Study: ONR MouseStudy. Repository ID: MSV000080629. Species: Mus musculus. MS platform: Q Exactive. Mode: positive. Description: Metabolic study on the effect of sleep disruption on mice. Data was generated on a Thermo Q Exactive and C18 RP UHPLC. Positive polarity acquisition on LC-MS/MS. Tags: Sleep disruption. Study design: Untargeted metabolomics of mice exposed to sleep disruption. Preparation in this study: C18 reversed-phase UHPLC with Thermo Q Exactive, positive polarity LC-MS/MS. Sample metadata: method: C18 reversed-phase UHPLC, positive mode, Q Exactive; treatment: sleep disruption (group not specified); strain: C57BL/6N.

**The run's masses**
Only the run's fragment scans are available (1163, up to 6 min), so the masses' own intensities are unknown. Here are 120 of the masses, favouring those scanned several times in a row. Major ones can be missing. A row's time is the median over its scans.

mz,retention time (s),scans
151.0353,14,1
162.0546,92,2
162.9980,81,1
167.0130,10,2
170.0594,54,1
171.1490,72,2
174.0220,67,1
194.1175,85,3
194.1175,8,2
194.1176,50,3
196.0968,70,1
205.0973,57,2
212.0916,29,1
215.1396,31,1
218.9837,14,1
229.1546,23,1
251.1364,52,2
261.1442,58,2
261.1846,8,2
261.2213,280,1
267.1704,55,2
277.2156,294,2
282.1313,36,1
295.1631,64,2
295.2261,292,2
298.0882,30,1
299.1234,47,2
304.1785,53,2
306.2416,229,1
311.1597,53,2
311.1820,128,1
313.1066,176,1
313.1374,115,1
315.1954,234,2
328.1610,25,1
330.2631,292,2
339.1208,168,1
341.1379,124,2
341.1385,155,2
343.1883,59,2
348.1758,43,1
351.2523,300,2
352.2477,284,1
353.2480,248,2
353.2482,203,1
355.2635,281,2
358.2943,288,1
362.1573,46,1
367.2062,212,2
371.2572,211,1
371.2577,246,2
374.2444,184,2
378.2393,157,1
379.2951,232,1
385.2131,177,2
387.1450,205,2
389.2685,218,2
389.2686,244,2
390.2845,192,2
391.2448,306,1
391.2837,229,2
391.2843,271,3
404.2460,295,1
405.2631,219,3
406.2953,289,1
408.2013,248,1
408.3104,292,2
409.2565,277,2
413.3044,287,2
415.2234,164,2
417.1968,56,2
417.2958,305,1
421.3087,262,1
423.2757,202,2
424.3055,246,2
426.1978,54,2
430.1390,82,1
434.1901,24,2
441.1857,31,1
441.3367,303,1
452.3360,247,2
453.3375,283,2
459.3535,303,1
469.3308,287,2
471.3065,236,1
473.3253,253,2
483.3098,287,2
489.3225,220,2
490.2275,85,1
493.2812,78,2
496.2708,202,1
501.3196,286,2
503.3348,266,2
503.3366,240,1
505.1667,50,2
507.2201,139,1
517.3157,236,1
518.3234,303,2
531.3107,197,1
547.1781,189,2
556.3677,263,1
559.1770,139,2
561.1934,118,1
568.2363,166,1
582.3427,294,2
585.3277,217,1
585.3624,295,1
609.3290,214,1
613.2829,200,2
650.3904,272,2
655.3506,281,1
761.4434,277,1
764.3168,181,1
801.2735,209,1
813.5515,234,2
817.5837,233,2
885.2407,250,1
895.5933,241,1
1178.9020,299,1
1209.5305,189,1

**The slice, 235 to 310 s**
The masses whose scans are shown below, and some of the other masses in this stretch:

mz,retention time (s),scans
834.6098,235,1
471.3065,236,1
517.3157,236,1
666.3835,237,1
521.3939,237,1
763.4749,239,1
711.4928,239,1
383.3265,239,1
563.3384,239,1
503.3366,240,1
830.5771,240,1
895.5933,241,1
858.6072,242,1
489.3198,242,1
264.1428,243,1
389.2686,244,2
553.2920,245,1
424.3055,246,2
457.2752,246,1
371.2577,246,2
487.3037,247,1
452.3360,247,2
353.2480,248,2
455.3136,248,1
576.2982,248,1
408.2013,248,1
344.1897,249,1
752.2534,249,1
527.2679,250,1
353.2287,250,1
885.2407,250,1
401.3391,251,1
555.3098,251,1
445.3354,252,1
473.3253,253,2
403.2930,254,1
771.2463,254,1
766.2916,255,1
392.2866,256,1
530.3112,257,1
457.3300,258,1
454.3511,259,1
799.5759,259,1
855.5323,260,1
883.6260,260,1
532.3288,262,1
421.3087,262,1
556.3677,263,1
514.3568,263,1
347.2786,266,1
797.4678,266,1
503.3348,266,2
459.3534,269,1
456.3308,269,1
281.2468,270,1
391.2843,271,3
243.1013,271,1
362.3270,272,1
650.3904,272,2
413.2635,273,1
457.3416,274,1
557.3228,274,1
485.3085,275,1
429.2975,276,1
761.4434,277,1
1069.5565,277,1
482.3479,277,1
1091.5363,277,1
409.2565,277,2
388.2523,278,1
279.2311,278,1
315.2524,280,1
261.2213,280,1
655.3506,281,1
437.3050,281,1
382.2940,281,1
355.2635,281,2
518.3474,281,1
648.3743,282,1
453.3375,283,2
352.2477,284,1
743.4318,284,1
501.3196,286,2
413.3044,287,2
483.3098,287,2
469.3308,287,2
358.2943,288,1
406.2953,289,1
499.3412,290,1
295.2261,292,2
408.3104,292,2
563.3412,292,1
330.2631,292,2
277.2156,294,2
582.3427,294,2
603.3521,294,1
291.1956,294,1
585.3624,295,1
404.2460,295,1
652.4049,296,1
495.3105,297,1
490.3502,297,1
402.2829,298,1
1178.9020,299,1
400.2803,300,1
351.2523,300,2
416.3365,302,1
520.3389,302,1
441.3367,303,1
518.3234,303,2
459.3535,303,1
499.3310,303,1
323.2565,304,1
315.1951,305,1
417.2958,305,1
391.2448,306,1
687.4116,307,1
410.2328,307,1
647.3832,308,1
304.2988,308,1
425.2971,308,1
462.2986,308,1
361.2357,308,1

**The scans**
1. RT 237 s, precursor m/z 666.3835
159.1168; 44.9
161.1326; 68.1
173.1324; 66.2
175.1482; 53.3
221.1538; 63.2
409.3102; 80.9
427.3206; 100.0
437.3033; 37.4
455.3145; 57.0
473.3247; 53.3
Best ion formula, uncertain: C35H56NO11+.
Annotated peaks: 473.3247 = C29H45O5+; 455.3145 = C29H43O4+; 437.3033 = C29H41O3+; 427.3206 = C28H43O3+; 409.3102 = C28H41O2+; 221.1538 = C14H21O2+; 175.1482 = C13H19+; 173.1324 = C13H17+; 161.1326 = C12H17+; 159.1168 = C12H15+

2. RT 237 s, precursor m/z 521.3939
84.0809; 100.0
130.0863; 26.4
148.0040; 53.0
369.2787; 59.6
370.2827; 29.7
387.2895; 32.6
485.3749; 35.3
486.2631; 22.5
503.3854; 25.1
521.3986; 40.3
Likely Lys-CDCA, CC(CCC(=O)NC(CCCCN)C(=O)O)C1CCC2C3C(O)CC4CC(O)CCC4(C)C3CCC12C or a close isomer (C30H52N2O5, [M+H]+).
Annotated peaks: 521.3986 = C30H53N2O5+ precursor; 503.3854 = C30H51N2O4+; 485.3749 = C30H49N2O3+; 387.2895 = C25H39O3+; 130.0863 = C6H12NO2+; 84.0809 = C5H10N+

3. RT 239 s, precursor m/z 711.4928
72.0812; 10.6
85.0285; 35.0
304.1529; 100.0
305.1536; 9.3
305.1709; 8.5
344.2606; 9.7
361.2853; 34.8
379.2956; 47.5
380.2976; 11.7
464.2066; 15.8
By mass alone: 85.0285 C4H5O2+, 72.0812 C4H10N+. No confident formula. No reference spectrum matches.

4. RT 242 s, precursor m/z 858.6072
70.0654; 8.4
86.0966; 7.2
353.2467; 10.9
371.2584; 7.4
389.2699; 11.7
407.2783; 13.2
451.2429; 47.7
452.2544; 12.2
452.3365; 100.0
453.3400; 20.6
Best ion formula, uncertain: C50H84NO10+. This ion alone may not settle the call.
Annotated peaks: 452.3365 = C26H46NO5+; 452.2544 = C28H36O5+•; 451.2429 = C35H31+; 407.2783 = C24H39O5+; 389.2699 = C24H37O4+; 371.2584 = C24H35O3+; 353.2467 = C24H33O2+; 86.0966 = C5H12N+; 70.0654 = C4H8N+

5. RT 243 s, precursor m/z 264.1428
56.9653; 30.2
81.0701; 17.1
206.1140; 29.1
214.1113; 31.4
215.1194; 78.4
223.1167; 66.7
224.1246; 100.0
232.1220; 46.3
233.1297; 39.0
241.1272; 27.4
By mass alone: 81.0701 C6H9+. No confident formula. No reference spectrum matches.

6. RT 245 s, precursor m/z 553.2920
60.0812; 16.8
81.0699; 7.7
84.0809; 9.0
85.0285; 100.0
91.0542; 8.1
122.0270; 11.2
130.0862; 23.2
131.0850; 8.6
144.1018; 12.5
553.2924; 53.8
By mass alone: 131.0850 C10H11+, 91.0542 C7H7+, 85.0285 C4H5O2+, 84.0809 C5H10N+, 81.0699 C6H9+, 60.0812 C3H10N+. Commonly read as 85.0285 (the acylcarnitine marker), though other structures fit. No confident formula. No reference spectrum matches.

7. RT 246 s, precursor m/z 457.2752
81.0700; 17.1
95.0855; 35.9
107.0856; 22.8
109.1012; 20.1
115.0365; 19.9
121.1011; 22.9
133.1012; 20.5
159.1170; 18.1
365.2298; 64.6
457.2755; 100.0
By mass alone: 159.1170 C12H15+, 133.1012 C10H13+, 121.1011 C9H13+, 109.1012 C8H13+, 107.0856 C8H11+, 95.0855 C7H11+, 81.0700 C6H9+. No confident formula. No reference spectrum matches.

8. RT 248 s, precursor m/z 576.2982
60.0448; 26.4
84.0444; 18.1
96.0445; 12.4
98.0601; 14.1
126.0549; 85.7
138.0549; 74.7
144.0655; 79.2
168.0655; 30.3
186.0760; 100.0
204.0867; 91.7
Best ion formula, uncertain: C27H46NO12+.
Annotated peaks: 204.0867 = C8H14NO5+; 186.0760 = C8H12NO4+; 168.0655 = C8H10NO3+; 144.0655 = C6H10NO3+; 138.0549 = C7H8NO2+; 126.0549 = C6H8NO2+; 98.0601 = C5H8NO+; 96.0445 = C5H6NO+; 84.0444 = C4H6NO+; 60.0448 = C2H6NO+

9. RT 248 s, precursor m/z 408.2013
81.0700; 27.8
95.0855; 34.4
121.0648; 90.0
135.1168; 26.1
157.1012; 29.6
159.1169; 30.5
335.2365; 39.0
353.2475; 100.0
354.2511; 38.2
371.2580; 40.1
Ion C21H30NO7+, likely [M+NH4]+ of C21H26O7; structure open. This scan alone may not settle the call.
Candidates for C21H26O7 [M+NH4]+, with the chance of each: Salvinorin B, COC(=O)C1CC(O)C(=O)C2C1(C)CCC1C(=O)OC(c3ccoc3)CC12C 0.14; other 0.86
Annotated peaks: 159.1169 = C12H15+; 157.1012 = C12H13+; 135.1168 = C10H15+; 121.0648 = C8H9O+; 95.0855 = C7H11+; 81.0700 = C6H9+

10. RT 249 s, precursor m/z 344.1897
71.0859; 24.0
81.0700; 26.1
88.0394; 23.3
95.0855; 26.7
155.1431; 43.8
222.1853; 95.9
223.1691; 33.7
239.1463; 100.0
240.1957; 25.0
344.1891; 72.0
Ion C17H30NO4S+, likely [M+H]+ of C17H29NO4S; structure open. Likely class: Carboxylic acids and derivatives.
Annotated peaks: 344.1891 = C17H30NO4S+ precursor; 240.1957 = C14H26NO2+; 239.1463 = C14H23OS+; 223.1691 = C14H23O2+; 222.1853 = C14H24NO+; 155.1431 = C10H19O+; 95.0855 = C7H11+; 88.0394 = C3H6NO2+; 81.0700 = C6H9+; 71.0859 = C5H11+

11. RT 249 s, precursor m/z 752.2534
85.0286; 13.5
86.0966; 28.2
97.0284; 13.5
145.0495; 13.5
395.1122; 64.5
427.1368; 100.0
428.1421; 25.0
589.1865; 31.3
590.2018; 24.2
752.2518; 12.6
Neutral losses: C6H10O5 to 590.2018. By mass alone: 86.0966 C5H12N+, 85.0286 C4H5O2+. Commonly read as 86.0966 (leucine or isoleucine immonium), though other structures fit. No confident formula. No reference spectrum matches.

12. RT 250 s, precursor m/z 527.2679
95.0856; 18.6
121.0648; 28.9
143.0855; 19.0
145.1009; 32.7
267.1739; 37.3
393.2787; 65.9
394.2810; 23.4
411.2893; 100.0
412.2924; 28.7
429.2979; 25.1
Ion C27H43O8S+, likely [M+H]+ of C27H42O8S; structure open. Likely class: Steroids and steroid derivatives.
Annotated peaks: 429.2979 = C27H41O4+; 267.1739 = C19H23O+; 145.1009 = C11H13+; 143.0855 = C11H11+; 121.0648 = C8H9O+; 95.0856 = C7H11+

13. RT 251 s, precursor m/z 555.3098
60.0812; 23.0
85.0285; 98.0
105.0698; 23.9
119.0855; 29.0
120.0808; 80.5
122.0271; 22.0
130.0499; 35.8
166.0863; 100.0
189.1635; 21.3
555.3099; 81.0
By mass alone: 130.0499 C5H8NO3+, 120.0808 C8H10N+, 119.0855 C9H11+, 105.0698 C8H9+, 85.0285 C4H5O2+, 60.0812 C3H10N+. Commonly read as 120.0808 (phenylalanine immonium), 85.0285 (the acylcarnitine marker), though other structures fit. Ranked ion formulas (unconfirmed): C28H47N2O7S+, score 0.33. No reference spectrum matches.

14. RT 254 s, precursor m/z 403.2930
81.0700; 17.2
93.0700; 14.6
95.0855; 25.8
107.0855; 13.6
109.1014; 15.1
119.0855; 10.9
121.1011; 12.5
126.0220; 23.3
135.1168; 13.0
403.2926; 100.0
Best ion formula, uncertain: C22H40N2NaO3+. This ion alone may not settle the call.
Annotated peaks: 403.2926 = C22H40N2NaO3+ precursor; 135.1168 = C10H15+; 121.1011 = C9H13+; 119.0855 = C9H11+; 109.1014 = C8H13+; 107.0855 = C8H11+; 95.0855 = C7H11+; 93.0700 = C7H9+; 81.0700 = C6H9+

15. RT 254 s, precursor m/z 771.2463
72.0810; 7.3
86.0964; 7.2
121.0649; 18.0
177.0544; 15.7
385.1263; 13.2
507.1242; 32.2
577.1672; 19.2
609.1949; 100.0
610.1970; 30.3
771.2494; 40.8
Ion C36H44NaO17+, likely [M+Na]+ of C36H44O17; structure open.
Candidates for C36H44O17 [M+Na]+, with the chance of each: CC=C1C(OC2OC(CO)C(O)C(O)C2O)OC=C(C(=O)OCCc2ccc(O)cc2)C1CC(=O)OCC1OC(Oc2ccccc2)C(O)C(O)C1O (in silico) 0.04; COC(=O)C1=COC(OC2OC(CO)C(O)C(O)C2O)C(=CCOC(=O)CCc2cc(OC)c(O)c(OC)c2)C1CC(=O)OCCc1ccc(O)cc1 (in silico) 0.04; CC=C1C(OC2OC(CO)C(O)C(O)C2O)OC=C(C(=O)OC)C1CC(=O)OCC1OC(Oc2ccc(OCc3ccccc3)cc2)C(O)C(O)C1O (in silico) 0.03; other 0.89
Annotated peaks: 771.2494 = C36H44NaO17+ precursor; 609.1949 = C30H34NaO12+; 577.1672 = C29H30NaO11+; 507.1242 = C25H24NaO10+; 177.0544 = C10H9O3+; 121.0649 = C8H9O+

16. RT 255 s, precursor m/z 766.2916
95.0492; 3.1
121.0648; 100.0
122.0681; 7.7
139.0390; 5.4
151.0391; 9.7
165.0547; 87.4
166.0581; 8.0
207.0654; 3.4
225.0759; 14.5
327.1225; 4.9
Appears at about the same time as scan 15, and together they fit one molecule, C36H44O17, as [M+Na]+ there and [M+NH4]+ here. That would make the ion C36H48NO17+.
Annotated peaks: 327.1225 = C19H19O5+; 225.0759 = C11H13O5+; 165.0547 = C9H9O3+; 151.0391 = C8H7O3+; 139.0390 = C7H7O3+; 121.0648 = C8H9O+

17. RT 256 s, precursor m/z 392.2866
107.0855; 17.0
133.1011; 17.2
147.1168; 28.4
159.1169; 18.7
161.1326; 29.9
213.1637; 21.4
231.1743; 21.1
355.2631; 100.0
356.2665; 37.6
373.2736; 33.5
Ion C24H39O4+, likely [M+H]+ of C24H38O4; structure open. Likely class: Steroids and steroid derivatives. What was isolated is the M+1 isotope of that ion.

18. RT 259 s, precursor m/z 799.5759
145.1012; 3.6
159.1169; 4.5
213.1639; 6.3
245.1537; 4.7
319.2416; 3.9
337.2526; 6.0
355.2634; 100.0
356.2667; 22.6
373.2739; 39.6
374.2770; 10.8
Best ion formula, uncertain: C48H79O9+. This ion alone may not settle the call.
Annotated peaks: 373.2739 = C24H37O3+; 355.2634 = C24H35O2+; 337.2526 = C24H33O+; 245.1537 = C16H21O2+; 213.1639 = C16H21+; 159.1169 = C12H15+

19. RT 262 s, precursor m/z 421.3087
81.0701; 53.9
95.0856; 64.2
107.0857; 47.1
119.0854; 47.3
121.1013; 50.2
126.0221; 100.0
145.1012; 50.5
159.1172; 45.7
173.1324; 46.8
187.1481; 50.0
The ion is C29H41O2+.
Annotated peaks: 187.1481 = C14H19+; 173.1324 = C13H17+; 159.1172 = C12H15+; 145.1012 = C11H13+; 121.1013 = C9H13+; 119.0854 = C9H11+; 107.0857 = C8H11+; 95.0856 = C7H11+; 81.0701 = C6H9+

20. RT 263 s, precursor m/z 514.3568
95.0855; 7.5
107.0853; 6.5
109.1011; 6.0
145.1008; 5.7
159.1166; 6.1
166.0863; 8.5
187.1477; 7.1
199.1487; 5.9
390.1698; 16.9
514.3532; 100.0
By mass alone: 159.1166 C12H15+, 145.1008 C11H13+, 109.1011 C8H13+, 107.0853 C8H11+, 95.0855 C7H11+. No confident formula. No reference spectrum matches.

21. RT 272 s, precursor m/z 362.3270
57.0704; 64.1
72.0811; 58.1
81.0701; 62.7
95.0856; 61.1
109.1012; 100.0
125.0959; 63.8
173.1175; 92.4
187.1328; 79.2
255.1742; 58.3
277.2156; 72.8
Best ion formula, uncertain: C20H44NO4+. This scan alone may not settle the call.
Annotated peaks: 187.1328 = C10H19O3+; 173.1175 = C9H17O3+; 125.0959 = C8H13O+; 109.1012 = C8H13+; 95.0856 = C7H11+; 81.0701 = C6H9+; 57.0704 = C4H9+

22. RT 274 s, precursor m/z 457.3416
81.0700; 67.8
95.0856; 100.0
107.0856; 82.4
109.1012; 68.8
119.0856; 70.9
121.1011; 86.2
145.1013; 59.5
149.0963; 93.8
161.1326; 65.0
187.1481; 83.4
Best ion formula, uncertain: C28H45N2O3+. This ion alone may not settle the call.
Annotated peaks: 187.1481 = C14H19+; 161.1326 = C12H17+; 149.0963 = C10H13O+; 145.1013 = C11H13+; 121.1011 = C9H13+; 119.0856 = C9H11+; 109.1012 = C8H13+; 107.0856 = C8H11+; 95.0856 = C7H11+; 81.0700 = C6H9+

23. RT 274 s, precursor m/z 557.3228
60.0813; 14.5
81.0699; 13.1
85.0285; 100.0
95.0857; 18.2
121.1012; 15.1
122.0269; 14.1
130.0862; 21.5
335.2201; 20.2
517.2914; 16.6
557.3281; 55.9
By mass alone: 121.1012 C9H13+, 95.0857 C7H11+, 85.0285 C4H5O2+, 81.0699 C6H9+, 60.0813 C3H10N+. Commonly read as 85.0285 (the acylcarnitine marker), though other structures fit. Ranked ion formulas (unconfirmed): C31H45N2O7+, score 0.18. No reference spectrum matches.

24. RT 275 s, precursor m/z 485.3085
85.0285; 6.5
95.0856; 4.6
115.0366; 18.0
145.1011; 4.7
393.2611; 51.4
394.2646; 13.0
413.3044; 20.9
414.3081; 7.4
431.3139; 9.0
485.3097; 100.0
Best ion formula, uncertain: C26H45O8+. This scan alone may not settle the call.

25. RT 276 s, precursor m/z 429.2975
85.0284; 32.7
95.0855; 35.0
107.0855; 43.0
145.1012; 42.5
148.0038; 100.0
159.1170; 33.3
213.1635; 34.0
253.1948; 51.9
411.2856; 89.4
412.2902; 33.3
The ion is C27H41O4+. This scan alone may not settle the call.
Annotated peaks: 253.1948 = C19H25+; 213.1635 = C16H21+; 159.1170 = C12H15+; 145.1012 = C11H13+; 107.0855 = C8H11+; 95.0855 = C7H11+; 85.0284 = C4H5O2+

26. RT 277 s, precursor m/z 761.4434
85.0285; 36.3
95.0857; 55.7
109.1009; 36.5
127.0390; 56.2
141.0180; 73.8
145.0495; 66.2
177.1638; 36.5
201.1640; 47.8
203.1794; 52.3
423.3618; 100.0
Best ion formula, uncertain: C42H65O12+.
Annotated peaks: 423.3618 = C30H47O+; 203.1794 = C15H23+; 201.1640 = C15H21+; 177.1638 = C13H21+; 145.0495 = C6H9O4+; 141.0180 = C6H5O4+; 127.0390 = C6H7O3+; 109.1009 = C8H13+; 95.0857 = C7H11+; 85.0285 = C4H5O2+

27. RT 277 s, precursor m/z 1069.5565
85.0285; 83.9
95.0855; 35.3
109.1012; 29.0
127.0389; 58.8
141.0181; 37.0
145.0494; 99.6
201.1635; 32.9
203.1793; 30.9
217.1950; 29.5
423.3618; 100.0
Likely Soyasaponin bg, CC1=C(O)C(=O)CC(OC2CC(C)(C)CC3C4=CCC5C6(C)CCC(OC7OC(C(=O)O)C(O)C(O)C7OC7OC(CO)C(O)C(O)C7OC7OC(C)C(O)C(O)C7O)C(C)(CO)C6CCC5(C)C4(C)CCC23C)O1 or a close isomer (C54H84O21, [M+H]+).
Candidates, with the chance of each: Soyasaponin bg, CC1=C(O)C(=O)CC(OC2CC(C)(C)CC3C4=CCC5C6(C)CCC(OC7OC(C(=O)O)C(O)C(O)C7OC7OC(CO)C(O)C(O)C7OC7OC(C)C(O)C(O)C7O)C(C)(CO)C6CCC5(C)C4(C)CCC23C)O1 as [M+H]+ 0.21; Primulic acid, CC1OC(OC2C(OC3CCC4(C)C(CCC5(C)C4CC=C4C6CC(C)(C)CCC6(CO)C(O)CC45C)C3(C)C)OC(C(=O)O)C(OC3OC(COC4OC(CO)C(O)C(O)C4O)C(O)C(O)C3O)C2O)C(O)C(O)C1O as [M+H-2H2O]+ 0.03; other 0.76
Annotated peaks: 423.3618 = C30H47O+; 217.1950 = C16H25+; 203.1793 = C15H23+; 201.1635 = C15H21+; 145.0494 = C6H9O4+; 141.0181 = C6H5O4+; 127.0389 = C6H7O3+; 109.1012 = C8H13+; 95.0855 = C7H11+; 85.0285 = C4H5O2+

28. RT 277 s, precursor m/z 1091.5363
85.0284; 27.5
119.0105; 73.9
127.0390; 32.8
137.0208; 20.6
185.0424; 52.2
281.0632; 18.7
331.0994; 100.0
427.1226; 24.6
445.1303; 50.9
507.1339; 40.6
Comes out with scan 27, and the two masses fit one molecule, C54H84O21, as [M+H]+ there and [M+Na]+ here. Likely Soyasaponin bg, CC1=C(O)C(=O)CC(OC2CC(C)(C)CC3C4=CCC5C6(C)CCC(OC7OC(C(=O)O)C(O)C(O)C7OC7OC(CO)C(O)C(O)C7OC7OC(C)C(O)C(O)C7O)C(C)(CO)C6CCC5(C)C4(C)CCC23C)O1 or a close isomer (C54H84O21, [M+Na]+). Likely class: Prenol lipids.
Candidates for C54H84O21 [M+Na]+, with the chance of each: Soyasaponin bg, CC1=C(O)C(=O)CC(OC2CC(C)(C)CC3C4=CCC5C6(C)CCC(OC7OC(C(=O)O)C(O)C(O)C7OC7OC(CO)C(O)C(O)C7OC7OC(C)C(O)C(O)C7O)C(C)(CO)C6CCC5(C)C4(C)CCC23C)O1 0.46; other 0.54
Annotated peaks: 331.0994 = C12H20NaO9+; 281.0632 = C11H14NaO7+; 185.0424 = C6H10NaO5+; 137.0208 = C5H6NaO3+; 127.0390 = C6H7O3+; 119.0105 = C5H4NaO2+; 85.0284 = C4H5O2+

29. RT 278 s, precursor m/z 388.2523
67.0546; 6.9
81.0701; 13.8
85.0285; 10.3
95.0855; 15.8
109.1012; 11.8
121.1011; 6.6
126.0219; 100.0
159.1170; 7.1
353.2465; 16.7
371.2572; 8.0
Likely the lipid FA 18:2 amide of taurine (C20H37NO4S, [M+H]+).
Annotated peaks: 159.1170 = C12H15+; 126.0219 = C2H8NO3S+; 121.1011 = C9H13+; 109.1012 = C8H13+; 95.0855 = C7H11+; 85.0285 = C4H5O2+; 81.0701 = C6H9+; 67.0546 = C5H7+

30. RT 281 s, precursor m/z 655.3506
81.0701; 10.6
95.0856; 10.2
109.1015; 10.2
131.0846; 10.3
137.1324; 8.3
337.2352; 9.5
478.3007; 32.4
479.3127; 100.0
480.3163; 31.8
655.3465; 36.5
By mass alone: 137.1324 C10H17+, 131.0846 C10H11+, 109.1015 C8H13+, 95.0856 C7H11+, 81.0701 C6H9+. No confident formula. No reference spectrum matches.

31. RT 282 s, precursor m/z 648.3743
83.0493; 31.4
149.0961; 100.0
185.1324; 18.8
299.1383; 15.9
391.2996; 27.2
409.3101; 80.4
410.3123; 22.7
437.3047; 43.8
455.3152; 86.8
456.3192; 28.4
Ion C35H54NO10+, likely [M+NH4]+ of C35H50O10; structure open.
Annotated peaks: 455.3152 = C29H43O4+; 437.3047 = C29H41O3+; 409.3101 = C28H41O2+; 391.2996 = C28H39O+; 185.1324 = C14H17+; 149.0961 = C10H13O+; 83.0493 = C5H7O+

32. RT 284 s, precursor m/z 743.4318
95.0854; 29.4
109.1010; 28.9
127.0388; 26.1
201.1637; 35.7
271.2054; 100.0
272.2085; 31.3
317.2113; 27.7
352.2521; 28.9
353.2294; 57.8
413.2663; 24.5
By mass alone: 109.1010 C8H13+, 95.0854 C7H11+. Ranked ion formulas (unconfirmed): C37H63N2O13+, score 0.12. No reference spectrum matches.

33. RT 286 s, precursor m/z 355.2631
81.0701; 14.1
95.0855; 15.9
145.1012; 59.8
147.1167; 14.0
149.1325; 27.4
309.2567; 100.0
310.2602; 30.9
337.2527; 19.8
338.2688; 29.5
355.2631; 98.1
Likely 12-Ketolithocholic acid, CC(CCC(=O)O)C1CCC2C3CCC4CC(O)CCC4(C)C3CC(=O)C12C (C24H38O4, [M+H-2H2O]+). Likely class: Steroids and steroid derivatives.
Candidates for C24H38O4 [M+H-2H2O]+, with the chance of each: 12-Ketolithocholic acid, CC(CCC(=O)O)C1CCC2C3CCC4CC(O)CCC4(C)C3CC(=O)C12C 0.70; other 0.30
Annotated peaks: 355.2631 = C24H35O2+ precursor; 337.2527 = C24H33O+; 309.2567 = C23H33+; 149.1325 = C11H17+; 147.1167 = C11H15+; 145.1012 = C11H13+; 95.0855 = C7H11+; 81.0701 = C6H9+

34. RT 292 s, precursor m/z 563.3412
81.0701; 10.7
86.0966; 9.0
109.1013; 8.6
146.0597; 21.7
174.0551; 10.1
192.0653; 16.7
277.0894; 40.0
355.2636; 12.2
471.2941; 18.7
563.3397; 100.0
By mass alone: 109.1013 C8H13+, 86.0966 C5H12N+, 81.0701 C6H9+. Commonly read as 86.0966 (leucine or isoleucine immonium), though other structures fit. No confident formula. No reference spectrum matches.

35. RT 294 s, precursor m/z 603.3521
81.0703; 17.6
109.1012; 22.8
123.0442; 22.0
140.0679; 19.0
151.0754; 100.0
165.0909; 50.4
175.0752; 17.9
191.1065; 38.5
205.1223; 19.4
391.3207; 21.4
Best ion formula, uncertain: C34H51O9+.
Annotated peaks: 391.3207 = C25H43O3+; 205.1223 = C13H17O2+; 191.1065 = C12H15O2+; 175.0752 = C11H11O2+; 165.0909 = C10H13O2+; 151.0754 = C9H11O2+; 123.0442 = C7H7O2+; 109.1012 = C8H13+; 81.0703 = C6H9+

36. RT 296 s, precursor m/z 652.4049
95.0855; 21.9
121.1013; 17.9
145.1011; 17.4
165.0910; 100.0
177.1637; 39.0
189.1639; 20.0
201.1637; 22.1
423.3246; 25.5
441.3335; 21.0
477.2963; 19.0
Best ion formula, uncertain: C35H58NO10+.
Candidates for C35H54O10 [M+NH4]+, with the chance of each: CC1(C)CCC2(C(=O)O)C(O)CC3(C)C(=CCC4C5(C)CCC(OC6OC(CO)C(O)C6O)C(C)(C(=O)O)C5CCC43C)C2C1 0.10; other 0.90
Annotated peaks: 423.3246 = C29H43O2+; 201.1637 = C15H21+; 189.1639 = C14H21+; 177.1637 = C13H21+; 165.0910 = C10H13O2+; 145.1011 = C11H13+; 121.1013 = C9H13+; 95.0855 = C7H11+

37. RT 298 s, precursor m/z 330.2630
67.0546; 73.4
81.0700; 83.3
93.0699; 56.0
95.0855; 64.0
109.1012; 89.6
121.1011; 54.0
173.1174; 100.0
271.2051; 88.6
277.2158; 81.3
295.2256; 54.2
A weak lead: FA 18:2;O2, C18H32O4, [M+NH4]+.
Annotated peaks: 295.2256 = C18H31O3+; 277.2158 = C18H29O2+; 173.1174 = C9H17O3+; 121.1011 = C9H13+; 109.1012 = C8H13+; 95.0855 = C7H11+; 93.0699 = C7H9+; 81.0700 = C6H9+; 67.0546 = C5H7+

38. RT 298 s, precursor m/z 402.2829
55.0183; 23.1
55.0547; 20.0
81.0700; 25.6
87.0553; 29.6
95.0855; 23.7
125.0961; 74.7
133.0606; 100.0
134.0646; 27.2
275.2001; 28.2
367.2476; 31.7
The ion is C21H40NO6+. Likely class: Glycerolipids.
Annotated peaks: 367.2476 = C21H35O5+; 275.2001 = C18H27O2+; 125.0961 = C8H13O+; 95.0855 = C7H11+; 81.0700 = C6H9+; 55.0547 = C4H7+; 55.0183 = C3H3O+

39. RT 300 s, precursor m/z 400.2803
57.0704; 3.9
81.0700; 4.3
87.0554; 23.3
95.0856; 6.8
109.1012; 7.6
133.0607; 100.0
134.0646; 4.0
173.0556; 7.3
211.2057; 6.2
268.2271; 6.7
Tentatively CCCCCCCCCCCCCC(=O)NCC(=O)NC(CC(N)=O)C(=O)O or a related isomer (C20H37N3O5, [M+H]+). Likely class: Carboxylic acids and derivatives.
Annotated peaks: 268.2271 = C16H30NO2+; 211.2057 = C14H27O+; 173.0556 = C6H9N2O4+; 133.0607 = C4H9N2O3+; 109.1012 = C8H13+; 95.0856 = C7H11+; 87.0554 = C3H7N2O+; 81.0700 = C6H9+

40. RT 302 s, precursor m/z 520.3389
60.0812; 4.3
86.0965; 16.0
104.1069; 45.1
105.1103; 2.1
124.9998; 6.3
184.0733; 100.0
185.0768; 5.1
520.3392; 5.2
[M+H]+ of LPC 18:2, C26H50NO7P (rule-based lipid annotation). Double-bond position and branching are not determined.
Annotated peaks: 520.3392 = C26H51NO7P+ precursor; 184.0733 = C5H15NO4P+; 124.9998 = C2H6O4P+; 104.1069 = C5H14NO+; 86.0965 = C5H12N+; 60.0812 = C3H10N+

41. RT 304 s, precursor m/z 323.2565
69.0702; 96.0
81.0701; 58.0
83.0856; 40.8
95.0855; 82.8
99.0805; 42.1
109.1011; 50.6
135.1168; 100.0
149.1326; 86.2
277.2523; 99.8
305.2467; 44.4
Ion C20H35O3+, likely [M+H]+ of C20H34O3; structure open. Likely class: Prenol lipids.
Candidates for C20H34O3 [M+H]+, with the chance of each: Imbricatolic Acid, C=C1CCC2C(C)(C(=O)O)CCCC2(C)C1CCC(C)CCO 0.13; other 0.87
Annotated peaks: 305.2467 = C20H33O2+; 277.2523 = C19H33O+; 149.1326 = C11H17+; 135.1168 = C10H15+; 109.1011 = C8H13+; 99.0805 = C6H11O+; 95.0855 = C7H11+; 83.0856 = C6H11+; 81.0701 = C6H9+; 69.0702 = C5H9+

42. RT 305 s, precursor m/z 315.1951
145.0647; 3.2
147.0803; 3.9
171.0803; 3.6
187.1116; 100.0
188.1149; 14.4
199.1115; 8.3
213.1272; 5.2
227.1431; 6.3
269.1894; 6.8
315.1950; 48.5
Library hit: 1,4a-dimethyl-9-oxo-7-propan-2-yl-3,4,10,10a-tetrahydro-2H-phenanthrene-1-carboxylic acid; C20H26O3; [M+H]+; CC(C)c1ccc2c(c1)C(=O)CC1C(C)(C(=O)O)CCCC21C. Class: Lipids and lipid-like molecules > Prenol lipids.
Annotated peaks: 315.1950 = C20H27O3+ precursor; 269.1894 = C19H25O+; 227.1431 = C16H19O+; 213.1272 = C15H17O+; 199.1115 = C14H15O+; 187.1116 = C13H15O+; 171.0803 = C12H11O+; 147.0803 = C10H11O+; 145.0647 = C10H9O+

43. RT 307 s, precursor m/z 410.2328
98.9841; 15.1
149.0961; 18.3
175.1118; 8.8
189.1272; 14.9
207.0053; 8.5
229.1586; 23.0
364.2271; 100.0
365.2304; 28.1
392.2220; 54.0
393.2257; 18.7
Best ion formula, uncertain: C25H32NO4+.
Annotated peaks: 392.2220 = C25H30NO3+; 364.2271 = C24H30NO2+; 229.1586 = C16H21O+; 189.1272 = C13H17O+; 175.1118 = C12H15O+; 149.0961 = C10H13O+

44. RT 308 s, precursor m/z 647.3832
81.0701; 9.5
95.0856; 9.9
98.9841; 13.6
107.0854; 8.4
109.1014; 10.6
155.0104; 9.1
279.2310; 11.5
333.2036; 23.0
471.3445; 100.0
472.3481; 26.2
By mass alone: 109.1014 C8H13+, 107.0854 C8H11+, 95.0856 C7H11+, 81.0701 C6H9+. No confident formula. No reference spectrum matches.

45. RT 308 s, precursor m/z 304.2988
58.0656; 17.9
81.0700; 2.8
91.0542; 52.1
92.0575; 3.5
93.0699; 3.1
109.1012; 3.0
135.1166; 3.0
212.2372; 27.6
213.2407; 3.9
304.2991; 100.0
Benzododecinium, CCCCCCCCCCCC[N+](C)(C)Cc1ccccc1 or a close isomer (C21H38N, [M]+). Likely class: Benzene and substituted derivatives.
Annotated peaks: 304.2991 = C21H38N+ precursor; 212.2372 = C14H30N+; 135.1166 = C10H15+; 109.1012 = C8H13+; 93.0699 = C7H9+; 91.0542 = C7H7+; 81.0700 = C6H9+; 58.0656 = C3H8N+

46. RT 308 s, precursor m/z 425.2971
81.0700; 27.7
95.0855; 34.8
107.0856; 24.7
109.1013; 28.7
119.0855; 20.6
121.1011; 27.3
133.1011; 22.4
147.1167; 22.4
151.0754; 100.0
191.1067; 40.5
By mass alone: 147.1167 C11H15+, 133.1011 C10H13+, 121.1011 C9H13+, 119.0855 C9H11+, 109.1013 C8H13+, 107.0856 C8H11+, 95.0855 C7H11+, 81.0700 C6H9+. No confident formula. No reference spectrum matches.

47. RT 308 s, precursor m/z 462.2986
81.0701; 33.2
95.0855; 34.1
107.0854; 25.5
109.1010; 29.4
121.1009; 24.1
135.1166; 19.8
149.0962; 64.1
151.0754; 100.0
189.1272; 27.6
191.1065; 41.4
Ranked ion formulas (unconfirmed): C23H45NO6P+, score 0.51; C30H40NO3+, score 0.22. The first would be C23H44NO6P as [M+H]+. If C23H45NO6P+: peaks explained: 191.1065 C12H15O2+, 189.1272 C13H17O+, 151.0754 C9H11O2+, 149.0962 C10H13O+, 135.1166 C10H15+, 121.1009 C9H13+, 109.1010 C8H13+, 107.0854 C8H11+, 95.0855 C7H11+, 81.0701 C6H9+. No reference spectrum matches.

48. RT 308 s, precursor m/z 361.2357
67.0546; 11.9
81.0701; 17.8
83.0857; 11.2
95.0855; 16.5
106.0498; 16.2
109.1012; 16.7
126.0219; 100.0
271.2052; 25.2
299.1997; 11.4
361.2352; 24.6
Best ion formula, uncertain: C22H33O4+. This scan alone may not settle the call.
Annotated peaks: 361.2352 = C22H33O4+ precursor; 299.1997 = C20H27O2+; 271.2052 = C19H27O+; 109.1012 = C8H13+; 95.0855 = C7H11+; 83.0857 = C6H11+; 81.0701 = C6H9+; 67.0546 = C5H7+

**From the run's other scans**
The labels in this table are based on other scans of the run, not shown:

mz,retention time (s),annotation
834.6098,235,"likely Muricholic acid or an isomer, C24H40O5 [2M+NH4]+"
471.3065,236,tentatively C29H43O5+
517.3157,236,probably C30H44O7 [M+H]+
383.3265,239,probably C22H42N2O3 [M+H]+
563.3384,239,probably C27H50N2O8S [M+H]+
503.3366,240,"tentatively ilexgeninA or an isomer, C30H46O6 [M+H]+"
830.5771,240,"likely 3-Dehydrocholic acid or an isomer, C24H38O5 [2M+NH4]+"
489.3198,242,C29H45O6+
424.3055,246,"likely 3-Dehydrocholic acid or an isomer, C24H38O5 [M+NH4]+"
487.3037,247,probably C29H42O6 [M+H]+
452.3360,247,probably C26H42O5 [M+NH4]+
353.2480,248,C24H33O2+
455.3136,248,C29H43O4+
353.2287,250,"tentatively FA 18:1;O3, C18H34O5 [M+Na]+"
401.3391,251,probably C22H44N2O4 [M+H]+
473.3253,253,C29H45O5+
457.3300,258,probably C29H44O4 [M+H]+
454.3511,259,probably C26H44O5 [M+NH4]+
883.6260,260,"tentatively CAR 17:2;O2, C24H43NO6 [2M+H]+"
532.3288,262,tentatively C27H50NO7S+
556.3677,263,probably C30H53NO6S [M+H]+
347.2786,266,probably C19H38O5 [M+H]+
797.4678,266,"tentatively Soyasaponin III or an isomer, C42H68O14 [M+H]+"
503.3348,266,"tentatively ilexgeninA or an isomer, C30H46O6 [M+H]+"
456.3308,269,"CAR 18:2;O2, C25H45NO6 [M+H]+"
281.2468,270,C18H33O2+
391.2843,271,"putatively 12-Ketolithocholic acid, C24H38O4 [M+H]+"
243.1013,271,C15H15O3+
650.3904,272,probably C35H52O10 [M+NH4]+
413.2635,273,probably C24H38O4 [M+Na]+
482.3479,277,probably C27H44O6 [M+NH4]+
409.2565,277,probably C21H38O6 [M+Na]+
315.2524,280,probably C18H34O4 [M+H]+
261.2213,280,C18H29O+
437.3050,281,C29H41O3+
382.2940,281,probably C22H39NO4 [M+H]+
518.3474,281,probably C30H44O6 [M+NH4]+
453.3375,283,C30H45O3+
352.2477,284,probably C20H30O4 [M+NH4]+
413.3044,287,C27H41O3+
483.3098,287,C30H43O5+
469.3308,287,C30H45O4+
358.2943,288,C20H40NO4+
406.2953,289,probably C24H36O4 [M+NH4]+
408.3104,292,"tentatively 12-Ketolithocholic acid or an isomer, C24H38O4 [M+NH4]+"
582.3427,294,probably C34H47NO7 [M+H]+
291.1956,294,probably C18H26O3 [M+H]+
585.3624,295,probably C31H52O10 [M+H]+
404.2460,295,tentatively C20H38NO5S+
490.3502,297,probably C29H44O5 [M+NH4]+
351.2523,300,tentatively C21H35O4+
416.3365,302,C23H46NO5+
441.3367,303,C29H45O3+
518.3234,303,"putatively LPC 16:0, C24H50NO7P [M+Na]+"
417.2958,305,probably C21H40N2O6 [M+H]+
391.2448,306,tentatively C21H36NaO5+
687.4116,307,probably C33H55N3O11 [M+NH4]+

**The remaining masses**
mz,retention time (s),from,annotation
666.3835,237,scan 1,tentatively C35H56NO11+
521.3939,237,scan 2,"likely Lys-CDCA or an isomer, C30H52N2O5 [M+H]+"
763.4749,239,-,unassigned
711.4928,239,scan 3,unassigned
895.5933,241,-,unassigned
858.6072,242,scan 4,tentatively C50H84NO10+
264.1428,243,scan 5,unassigned
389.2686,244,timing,probably [M+H-H2O]+ of the molecule that gives 424.3055 (likely 3-Dehydrocholic acid or an isomer)
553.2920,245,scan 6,unassigned
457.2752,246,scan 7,unassigned
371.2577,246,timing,probably [M+H-2H2O]+ of the molecule that gives 424.3055 (likely 3-Dehydrocholic acid or an isomer)
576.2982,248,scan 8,tentatively C27H46NO12+
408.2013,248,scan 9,probably C21H26O7 [M+NH4]+
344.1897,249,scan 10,probably C17H29NO4S [M+H]+
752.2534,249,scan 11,unassigned
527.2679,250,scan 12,probably C27H42O8S [M+H]+
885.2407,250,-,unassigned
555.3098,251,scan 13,unassigned
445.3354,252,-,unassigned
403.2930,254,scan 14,tentatively C22H40N2NaO3+
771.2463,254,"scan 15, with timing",probably [M+Na]+ of the molecule that gives 766.2916 (C36H44O17)
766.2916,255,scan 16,probably C36H44O17 [M+NH4]+
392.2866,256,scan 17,perhaps an isotope peak of C24H39O4+
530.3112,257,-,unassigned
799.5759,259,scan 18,tentatively C48H79O9+
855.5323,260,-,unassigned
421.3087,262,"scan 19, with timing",probably [M+H-2H2O]+ of the molecule that gives 457.3300 (C29H44O4)
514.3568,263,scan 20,unassigned
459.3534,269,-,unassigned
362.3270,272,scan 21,tentatively C20H44NO4+
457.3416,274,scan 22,tentatively C28H45N2O3+
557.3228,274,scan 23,unassigned
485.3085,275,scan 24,tentatively C26H45O8+
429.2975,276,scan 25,probably C27H41O4+
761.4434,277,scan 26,tentatively C42H65O12+
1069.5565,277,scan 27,"likely Soyasaponin bg or an isomer, C54H84O21 [M+H]+"
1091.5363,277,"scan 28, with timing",probably [M+Na]+ of the molecule that gives 1069.5565 (likely Soyasaponin bg or an isomer)
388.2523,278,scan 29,"likely FA 18:2 amide of taurine, C20H37NO4S [M+H]+"
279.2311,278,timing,probably [M+H-2H2O]+ of the molecule that gives 315.2524 (C18H34O4)
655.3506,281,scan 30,unassigned
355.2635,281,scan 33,"likely 12-Ketolithocholic acid, C24H38O4 [M+H-2H2O]+"
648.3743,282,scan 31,probably C35H50O10 [M+NH4]+
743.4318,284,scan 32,unassigned
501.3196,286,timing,probably [M+H]+ of the molecule that gives 518.3474 (C30H44O6)
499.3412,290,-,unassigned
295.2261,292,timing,probably [M+H-H2O]+ of the molecule that gives 330.2631 (tentatively FA 18:2;O2)
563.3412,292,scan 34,unassigned
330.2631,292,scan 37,"tentatively FA 18:2;O2, C18H32O4 [M+NH4]+"
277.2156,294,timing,probably [M+H-2H2O]+ of the molecule that gives 330.2631 (tentatively FA 18:2;O2)
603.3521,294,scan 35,tentatively C34H51O9+
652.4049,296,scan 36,tentatively C35H58NO10+
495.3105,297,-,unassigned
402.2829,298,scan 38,C21H40NO6+
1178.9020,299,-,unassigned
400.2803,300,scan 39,"tentatively CCCCCCCCCCCCCC(=O)NCC(=O)NC(CC(N)=O)C(=O)O or an isomer, C20H37N3O5 [M+H]+"
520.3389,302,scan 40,"LPC 18:2, C26H50NO7P [M+H]+"
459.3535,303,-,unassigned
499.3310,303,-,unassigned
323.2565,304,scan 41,probably C20H34O3 [M+H]+
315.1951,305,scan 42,"putatively 1,4a-dimethyl-9-oxo-7-propan-2-yl-3,4,10,10a-tetrahydro-2H-phenanthrene-1-carboxylic acid, C20H26O3 [M+H]+"
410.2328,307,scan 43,tentatively C25H32NO4+
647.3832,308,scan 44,unassigned
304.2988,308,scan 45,"Benzododecinium or an isomer, C21H38N [M]+, usually a lab contaminant"
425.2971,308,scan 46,unassigned
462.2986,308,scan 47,unassigned
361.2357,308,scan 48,tentatively C22H33O4+

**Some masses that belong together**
- At 246 s, 3 masses probably come from one molecule, likely 3-Dehydrocholic acid or an isomer (C24H38O5): 424.3055 [M+NH4]+, 389.2686 [M+H-H2O]+ and 371.2577 [M+H-2H2O]+.
- At 255 s, 2 masses probably come from one molecule, C36H44O17: 766.2916 [M+NH4]+ and 771.2463 [M+Na]+.
- At 258 s, 2 masses probably come from one molecule, C29H44O4: 457.3300 [M+H]+ and 421.3087 [M+H-2H2O]+.
- At 277 s, 2 masses probably come from one molecule, likely Soyasaponin bg or an isomer (C54H84O21): 1069.5565 [M+H]+ and 1091.5363 [M+Na]+.
- At 280 s, 2 masses probably come from one molecule, C18H34O4: 315.2524 [M+H]+ and 279.2311 [M+H-2H2O]+.
- At 281 s, 2 masses probably come from one molecule, C30H44O6: 518.3474 [M+NH4]+ and 501.3196 [M+H]+.
- At 292 s, 3 masses probably come from one molecule, tentatively FA 18:2;O2 (C18H32O4): 330.2631 [M+NH4]+, 295.2261 [M+H-H2O]+ and 277.2156 [M+H-2H2O]+.